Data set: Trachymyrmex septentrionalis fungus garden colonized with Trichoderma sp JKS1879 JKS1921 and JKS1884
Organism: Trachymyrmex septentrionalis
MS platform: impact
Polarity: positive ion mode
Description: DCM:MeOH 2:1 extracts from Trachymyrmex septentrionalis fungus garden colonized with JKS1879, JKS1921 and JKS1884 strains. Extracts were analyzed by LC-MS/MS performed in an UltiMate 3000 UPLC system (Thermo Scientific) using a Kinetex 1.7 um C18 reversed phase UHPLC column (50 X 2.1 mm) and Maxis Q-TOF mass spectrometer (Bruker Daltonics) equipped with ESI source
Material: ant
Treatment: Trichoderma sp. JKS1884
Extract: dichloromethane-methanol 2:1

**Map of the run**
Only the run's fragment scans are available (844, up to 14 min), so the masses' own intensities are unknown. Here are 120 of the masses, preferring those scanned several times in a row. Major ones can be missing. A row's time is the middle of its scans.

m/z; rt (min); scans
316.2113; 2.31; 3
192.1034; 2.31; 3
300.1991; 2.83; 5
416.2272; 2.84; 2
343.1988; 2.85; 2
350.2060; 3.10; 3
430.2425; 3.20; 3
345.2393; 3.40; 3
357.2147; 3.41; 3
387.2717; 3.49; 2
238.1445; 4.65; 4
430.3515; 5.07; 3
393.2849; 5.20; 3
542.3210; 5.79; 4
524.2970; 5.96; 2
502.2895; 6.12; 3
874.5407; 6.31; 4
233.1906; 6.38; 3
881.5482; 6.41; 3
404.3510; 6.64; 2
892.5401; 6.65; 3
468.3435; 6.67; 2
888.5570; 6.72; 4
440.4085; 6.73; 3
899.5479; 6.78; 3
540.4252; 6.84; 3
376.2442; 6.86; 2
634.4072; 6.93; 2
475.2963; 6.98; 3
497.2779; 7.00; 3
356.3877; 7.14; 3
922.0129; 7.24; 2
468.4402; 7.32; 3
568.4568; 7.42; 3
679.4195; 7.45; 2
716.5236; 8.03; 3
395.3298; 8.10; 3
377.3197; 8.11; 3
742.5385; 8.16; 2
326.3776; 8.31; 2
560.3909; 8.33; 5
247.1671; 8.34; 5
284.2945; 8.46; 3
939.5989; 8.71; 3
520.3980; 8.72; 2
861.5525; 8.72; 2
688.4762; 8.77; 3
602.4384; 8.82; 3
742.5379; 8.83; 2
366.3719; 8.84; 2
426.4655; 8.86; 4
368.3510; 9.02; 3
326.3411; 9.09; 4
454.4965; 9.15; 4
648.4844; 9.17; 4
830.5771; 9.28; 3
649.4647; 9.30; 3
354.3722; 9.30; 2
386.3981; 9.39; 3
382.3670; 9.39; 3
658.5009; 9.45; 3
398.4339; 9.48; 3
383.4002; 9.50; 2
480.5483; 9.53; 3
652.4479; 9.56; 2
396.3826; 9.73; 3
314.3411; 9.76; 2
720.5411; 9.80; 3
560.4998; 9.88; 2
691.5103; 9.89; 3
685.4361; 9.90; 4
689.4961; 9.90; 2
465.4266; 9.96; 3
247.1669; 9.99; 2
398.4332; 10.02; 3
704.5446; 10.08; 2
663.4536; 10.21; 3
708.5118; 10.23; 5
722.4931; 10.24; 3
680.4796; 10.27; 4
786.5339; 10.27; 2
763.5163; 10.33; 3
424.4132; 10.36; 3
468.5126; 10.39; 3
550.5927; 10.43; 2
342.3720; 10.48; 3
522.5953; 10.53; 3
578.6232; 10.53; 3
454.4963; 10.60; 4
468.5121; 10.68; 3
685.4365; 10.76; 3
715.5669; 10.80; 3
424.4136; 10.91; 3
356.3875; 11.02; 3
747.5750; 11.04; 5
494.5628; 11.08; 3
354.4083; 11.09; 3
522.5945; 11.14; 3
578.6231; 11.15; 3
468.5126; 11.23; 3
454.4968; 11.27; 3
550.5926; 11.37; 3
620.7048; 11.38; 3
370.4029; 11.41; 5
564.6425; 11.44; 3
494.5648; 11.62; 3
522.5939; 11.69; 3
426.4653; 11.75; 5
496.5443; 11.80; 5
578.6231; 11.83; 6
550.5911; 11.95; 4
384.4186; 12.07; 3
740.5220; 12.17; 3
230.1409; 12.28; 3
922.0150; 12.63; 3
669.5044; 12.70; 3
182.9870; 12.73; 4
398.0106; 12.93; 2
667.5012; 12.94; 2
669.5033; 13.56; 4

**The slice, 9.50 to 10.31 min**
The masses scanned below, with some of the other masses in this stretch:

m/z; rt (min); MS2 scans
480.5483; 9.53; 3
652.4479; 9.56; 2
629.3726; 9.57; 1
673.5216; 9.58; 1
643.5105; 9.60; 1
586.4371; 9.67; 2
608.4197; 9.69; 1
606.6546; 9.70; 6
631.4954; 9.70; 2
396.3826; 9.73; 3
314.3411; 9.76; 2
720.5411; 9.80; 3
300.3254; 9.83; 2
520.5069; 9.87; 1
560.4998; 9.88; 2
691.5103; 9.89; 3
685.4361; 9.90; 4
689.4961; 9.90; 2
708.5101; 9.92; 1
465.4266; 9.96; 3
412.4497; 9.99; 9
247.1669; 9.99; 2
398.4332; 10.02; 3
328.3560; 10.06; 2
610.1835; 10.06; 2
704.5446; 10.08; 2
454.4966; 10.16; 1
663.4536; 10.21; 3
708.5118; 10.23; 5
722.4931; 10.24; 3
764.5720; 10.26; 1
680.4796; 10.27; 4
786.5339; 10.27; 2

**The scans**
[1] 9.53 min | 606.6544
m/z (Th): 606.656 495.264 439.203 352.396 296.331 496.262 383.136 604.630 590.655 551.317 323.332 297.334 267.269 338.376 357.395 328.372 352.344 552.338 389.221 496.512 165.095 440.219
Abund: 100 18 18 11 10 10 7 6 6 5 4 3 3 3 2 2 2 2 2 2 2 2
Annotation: Unknown.

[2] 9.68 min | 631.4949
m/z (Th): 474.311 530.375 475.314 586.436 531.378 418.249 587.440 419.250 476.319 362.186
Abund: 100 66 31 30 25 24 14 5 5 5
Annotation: Tentative composition C37H68NaO6+. A better scan would help confirm this. Much of the strong signal is not assigned to this ion.

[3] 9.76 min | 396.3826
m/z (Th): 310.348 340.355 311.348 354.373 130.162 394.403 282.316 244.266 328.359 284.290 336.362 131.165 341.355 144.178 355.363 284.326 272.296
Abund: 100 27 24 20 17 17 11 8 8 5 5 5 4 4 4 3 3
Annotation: C25H50NO2+; most likely C25H49NO2 as [M+H]+. No structure assigned.
Assigned peaks:
m/z 354.373 C23H48NO+
m/z 336.362 C23H46N+
m/z 328.359 C21H46NO+
m/z 310.348 C21H44N+
m/z 282.316 C19H40N+
m/z 244.266 C15H34NO+

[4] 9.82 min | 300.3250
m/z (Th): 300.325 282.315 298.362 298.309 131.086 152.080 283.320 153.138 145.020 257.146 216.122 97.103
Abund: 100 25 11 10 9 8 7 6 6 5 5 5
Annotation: Mass differences fit H2O to 282.315. Small ions: 97.103 C7H13+.

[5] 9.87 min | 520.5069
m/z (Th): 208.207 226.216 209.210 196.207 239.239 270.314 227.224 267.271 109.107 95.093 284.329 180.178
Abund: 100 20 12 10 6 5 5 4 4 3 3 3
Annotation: Tentative composition C34H66NO2+. A better scan would help confirm this.
Assigned peaks:
m/z 267.271 C18H35O+
m/z 239.239 C16H31O+
m/z 208.207 C14H26N+
m/z 196.207 C13H26N+

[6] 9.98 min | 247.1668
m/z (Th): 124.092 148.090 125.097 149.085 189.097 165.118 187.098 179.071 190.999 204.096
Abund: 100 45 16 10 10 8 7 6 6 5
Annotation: The ion is C12H19N6+. A better scan would help confirm this. Much of the strong signal is not assigned to this ion.

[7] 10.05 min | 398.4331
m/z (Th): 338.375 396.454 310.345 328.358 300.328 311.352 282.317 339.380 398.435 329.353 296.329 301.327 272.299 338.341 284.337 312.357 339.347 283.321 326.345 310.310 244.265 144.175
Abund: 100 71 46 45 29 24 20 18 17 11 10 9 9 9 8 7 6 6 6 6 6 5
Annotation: Tentative composition C26H56NO+. A better scan would help confirm this.

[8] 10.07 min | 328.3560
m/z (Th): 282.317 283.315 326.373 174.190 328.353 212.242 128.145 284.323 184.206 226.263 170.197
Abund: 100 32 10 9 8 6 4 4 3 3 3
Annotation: Tentative composition C21H46NO+. The call may need more than this one scan.
Assigned peaks:
m/z 282.317 C19H40N+
m/z 128.145 C8H18N+

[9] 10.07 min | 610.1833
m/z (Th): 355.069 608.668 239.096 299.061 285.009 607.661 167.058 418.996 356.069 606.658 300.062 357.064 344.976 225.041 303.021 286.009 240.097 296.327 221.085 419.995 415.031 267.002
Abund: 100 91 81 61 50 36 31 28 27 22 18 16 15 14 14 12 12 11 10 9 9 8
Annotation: Reads as siloxane background ion. A better scan would help confirm this.

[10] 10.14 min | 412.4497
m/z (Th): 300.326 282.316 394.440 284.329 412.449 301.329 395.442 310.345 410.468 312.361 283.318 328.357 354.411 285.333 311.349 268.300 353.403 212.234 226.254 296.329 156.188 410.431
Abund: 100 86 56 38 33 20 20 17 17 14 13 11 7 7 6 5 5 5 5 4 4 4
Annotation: Tentative composition C27H58NO+.
Assigned peaks:
m/z 412.449 C27H58NO+ precursor
m/z 394.440 C27H56N+
m/z 354.411 C24H52N+
m/z 328.357 C21H46NO+
m/z 300.326 C19H42NO+
m/z 282.316 C19H40N+
m/z 268.300 C18H38N+
m/z 226.254 C15H32N+

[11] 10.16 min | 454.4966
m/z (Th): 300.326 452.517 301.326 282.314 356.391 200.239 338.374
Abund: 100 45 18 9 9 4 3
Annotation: Tentative composition C30H64NO+.
Assigned peaks:
m/z 356.391 C23H50NO+
m/z 300.326 C19H42NO+

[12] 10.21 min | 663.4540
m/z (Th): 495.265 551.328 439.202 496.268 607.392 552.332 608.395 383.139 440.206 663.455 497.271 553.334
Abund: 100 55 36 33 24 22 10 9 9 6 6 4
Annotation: [M+H]+, C42H63O4P, CC(C)(C)c1ccc(OP(=O)(Oc2ccc(C(C)(C)C)cc2C(C)(C)C)Oc2ccc(C(C)(C)C)cc2C(C)(C)C)c(C(C)(C)C)c1, Tris(2,4-di-tert-butylphenyl)phosphate [level 2] No standard was run, so an isomer is possible.
Assigned peaks:
m/z 663.455 C42H64O4P+ precursor
m/z 607.392 C38H56O4P+
m/z 551.328 C34H48O4P+
m/z 495.265 C30H40O4P+
m/z 439.202 C26H32O4P+

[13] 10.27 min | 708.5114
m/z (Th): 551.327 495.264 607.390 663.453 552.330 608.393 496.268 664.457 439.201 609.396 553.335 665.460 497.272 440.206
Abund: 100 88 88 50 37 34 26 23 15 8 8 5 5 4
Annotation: Candidate ion formulas, none certain: C37H75NO9P+ 0.11.

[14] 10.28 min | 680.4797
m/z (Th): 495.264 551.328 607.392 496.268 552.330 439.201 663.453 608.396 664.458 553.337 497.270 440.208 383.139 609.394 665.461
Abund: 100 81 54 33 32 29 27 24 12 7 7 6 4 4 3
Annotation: Comes out with scan 12, and together they fit one molecule, C42H63O4P, as [M+H]+ there and [M+NH4]+ here. So this ion is probably C42H67NO4P+.
Assigned peaks:
m/z 663.453 C42H64O4P+
m/z 607.392 C38H56O4P+
m/z 551.328 C34H48O4P+

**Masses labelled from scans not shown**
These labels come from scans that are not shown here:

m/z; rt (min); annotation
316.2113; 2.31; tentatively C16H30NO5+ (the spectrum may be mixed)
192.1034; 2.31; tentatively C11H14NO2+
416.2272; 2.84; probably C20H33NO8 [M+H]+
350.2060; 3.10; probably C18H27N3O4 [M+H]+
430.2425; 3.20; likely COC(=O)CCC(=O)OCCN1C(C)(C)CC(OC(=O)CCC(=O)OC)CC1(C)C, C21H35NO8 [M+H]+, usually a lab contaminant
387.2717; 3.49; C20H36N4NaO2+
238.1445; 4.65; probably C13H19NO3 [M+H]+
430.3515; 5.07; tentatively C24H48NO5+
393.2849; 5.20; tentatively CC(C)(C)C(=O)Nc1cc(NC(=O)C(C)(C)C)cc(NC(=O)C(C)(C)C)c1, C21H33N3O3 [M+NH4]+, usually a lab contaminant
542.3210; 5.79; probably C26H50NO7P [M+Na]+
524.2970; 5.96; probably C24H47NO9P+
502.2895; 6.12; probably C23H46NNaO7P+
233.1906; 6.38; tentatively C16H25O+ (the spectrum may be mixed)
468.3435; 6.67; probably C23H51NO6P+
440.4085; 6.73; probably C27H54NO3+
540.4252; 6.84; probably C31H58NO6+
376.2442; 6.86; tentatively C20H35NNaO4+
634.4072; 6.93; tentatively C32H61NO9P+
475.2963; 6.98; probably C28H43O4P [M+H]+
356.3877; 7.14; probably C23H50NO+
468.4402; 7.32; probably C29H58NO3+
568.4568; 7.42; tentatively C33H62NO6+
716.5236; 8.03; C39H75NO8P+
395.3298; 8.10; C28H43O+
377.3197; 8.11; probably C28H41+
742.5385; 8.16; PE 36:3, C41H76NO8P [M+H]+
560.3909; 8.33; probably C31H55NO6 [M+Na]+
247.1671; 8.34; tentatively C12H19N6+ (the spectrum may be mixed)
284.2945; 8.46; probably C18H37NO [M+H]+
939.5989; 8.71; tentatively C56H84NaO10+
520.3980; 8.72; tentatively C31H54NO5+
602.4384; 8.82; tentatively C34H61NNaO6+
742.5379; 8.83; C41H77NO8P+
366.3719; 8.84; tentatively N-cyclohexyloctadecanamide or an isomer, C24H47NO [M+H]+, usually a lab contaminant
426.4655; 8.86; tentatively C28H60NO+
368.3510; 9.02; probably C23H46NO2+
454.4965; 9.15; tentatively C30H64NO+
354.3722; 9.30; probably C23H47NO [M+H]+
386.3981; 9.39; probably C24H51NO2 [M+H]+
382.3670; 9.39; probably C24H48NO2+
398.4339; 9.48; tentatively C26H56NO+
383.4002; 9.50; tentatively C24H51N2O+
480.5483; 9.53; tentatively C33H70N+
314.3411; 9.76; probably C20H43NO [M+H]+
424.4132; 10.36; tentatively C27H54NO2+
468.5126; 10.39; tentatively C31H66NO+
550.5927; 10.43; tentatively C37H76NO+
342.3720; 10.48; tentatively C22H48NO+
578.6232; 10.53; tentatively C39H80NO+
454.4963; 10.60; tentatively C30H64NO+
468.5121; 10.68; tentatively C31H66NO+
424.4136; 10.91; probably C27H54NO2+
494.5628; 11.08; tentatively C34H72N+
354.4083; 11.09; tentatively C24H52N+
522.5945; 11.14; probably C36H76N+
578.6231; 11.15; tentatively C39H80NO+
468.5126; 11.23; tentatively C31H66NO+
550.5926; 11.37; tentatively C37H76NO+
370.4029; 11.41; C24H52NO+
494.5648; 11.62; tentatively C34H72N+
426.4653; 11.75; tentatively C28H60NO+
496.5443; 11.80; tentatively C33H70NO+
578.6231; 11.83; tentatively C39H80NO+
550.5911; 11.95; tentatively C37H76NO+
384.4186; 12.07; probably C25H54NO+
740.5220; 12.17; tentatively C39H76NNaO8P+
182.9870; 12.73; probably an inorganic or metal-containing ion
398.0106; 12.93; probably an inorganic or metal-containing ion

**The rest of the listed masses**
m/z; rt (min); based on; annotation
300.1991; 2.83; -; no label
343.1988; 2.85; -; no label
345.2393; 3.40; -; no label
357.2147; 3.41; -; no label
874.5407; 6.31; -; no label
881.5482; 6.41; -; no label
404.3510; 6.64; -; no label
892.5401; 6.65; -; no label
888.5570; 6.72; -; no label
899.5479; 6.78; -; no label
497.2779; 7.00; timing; probably [M+Na]+ of the molecule that gives 475.2963 (C28H43O4P)
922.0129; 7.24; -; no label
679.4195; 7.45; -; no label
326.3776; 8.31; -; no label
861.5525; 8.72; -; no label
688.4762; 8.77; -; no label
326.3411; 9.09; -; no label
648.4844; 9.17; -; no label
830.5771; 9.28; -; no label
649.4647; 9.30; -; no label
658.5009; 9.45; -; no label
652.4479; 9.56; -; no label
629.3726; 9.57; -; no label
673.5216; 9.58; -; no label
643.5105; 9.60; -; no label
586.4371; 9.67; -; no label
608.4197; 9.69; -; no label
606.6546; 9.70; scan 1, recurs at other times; no label (perhaps background, or a peak's tail)
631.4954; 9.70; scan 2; tentatively C37H68NaO6+ (the spectrum may be mixed)
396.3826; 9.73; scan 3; probably C25H49NO2 [M+H]+
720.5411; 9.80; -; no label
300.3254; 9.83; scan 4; no label
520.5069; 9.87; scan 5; tentatively C34H66NO2+
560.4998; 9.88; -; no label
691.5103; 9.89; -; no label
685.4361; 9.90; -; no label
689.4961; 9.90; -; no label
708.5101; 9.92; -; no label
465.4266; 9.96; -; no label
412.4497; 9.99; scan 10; tentatively C27H58NO+
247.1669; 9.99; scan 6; probably C12H19N6+ (the spectrum may be mixed)
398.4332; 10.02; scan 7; tentatively C26H56NO+
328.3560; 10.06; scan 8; tentatively C21H46NO+
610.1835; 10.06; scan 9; probably a siloxane background ion
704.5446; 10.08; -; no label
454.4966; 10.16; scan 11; tentatively C30H64NO+
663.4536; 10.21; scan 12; putatively Tris(2,4-di-tert-butylphenyl)phosphate, C42H63O4P [M+H]+, usually a lab contaminant
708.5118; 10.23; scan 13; no label
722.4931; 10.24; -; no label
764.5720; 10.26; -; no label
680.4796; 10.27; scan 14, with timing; probably [M+NH4]+ of the molecule that gives 663.4536 (putatively Tris(2,4-di-tert-butylphenyl)phosphate), usually a lab contaminant
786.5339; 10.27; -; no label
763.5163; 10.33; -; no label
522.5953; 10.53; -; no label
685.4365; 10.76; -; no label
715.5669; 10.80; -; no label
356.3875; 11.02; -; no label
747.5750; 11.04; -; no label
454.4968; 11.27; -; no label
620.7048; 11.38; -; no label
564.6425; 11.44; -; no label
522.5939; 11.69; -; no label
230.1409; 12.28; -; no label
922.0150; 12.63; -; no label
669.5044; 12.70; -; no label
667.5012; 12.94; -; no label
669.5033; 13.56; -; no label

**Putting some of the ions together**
- At 6.98 min, 2 masses probably come from one molecule, C28H43O4P: 475.2963 [M+H]+ and 497.2779 [M+Na]+.
- At 10.21 min, 2 masses probably come from one molecule, putatively Tris(2,4-di-tert-butylphenyl)phosphate (C42H63O4P), usually a lab contaminant: 663.4536 [M+H]+ and 680.4796 [M+NH4]+.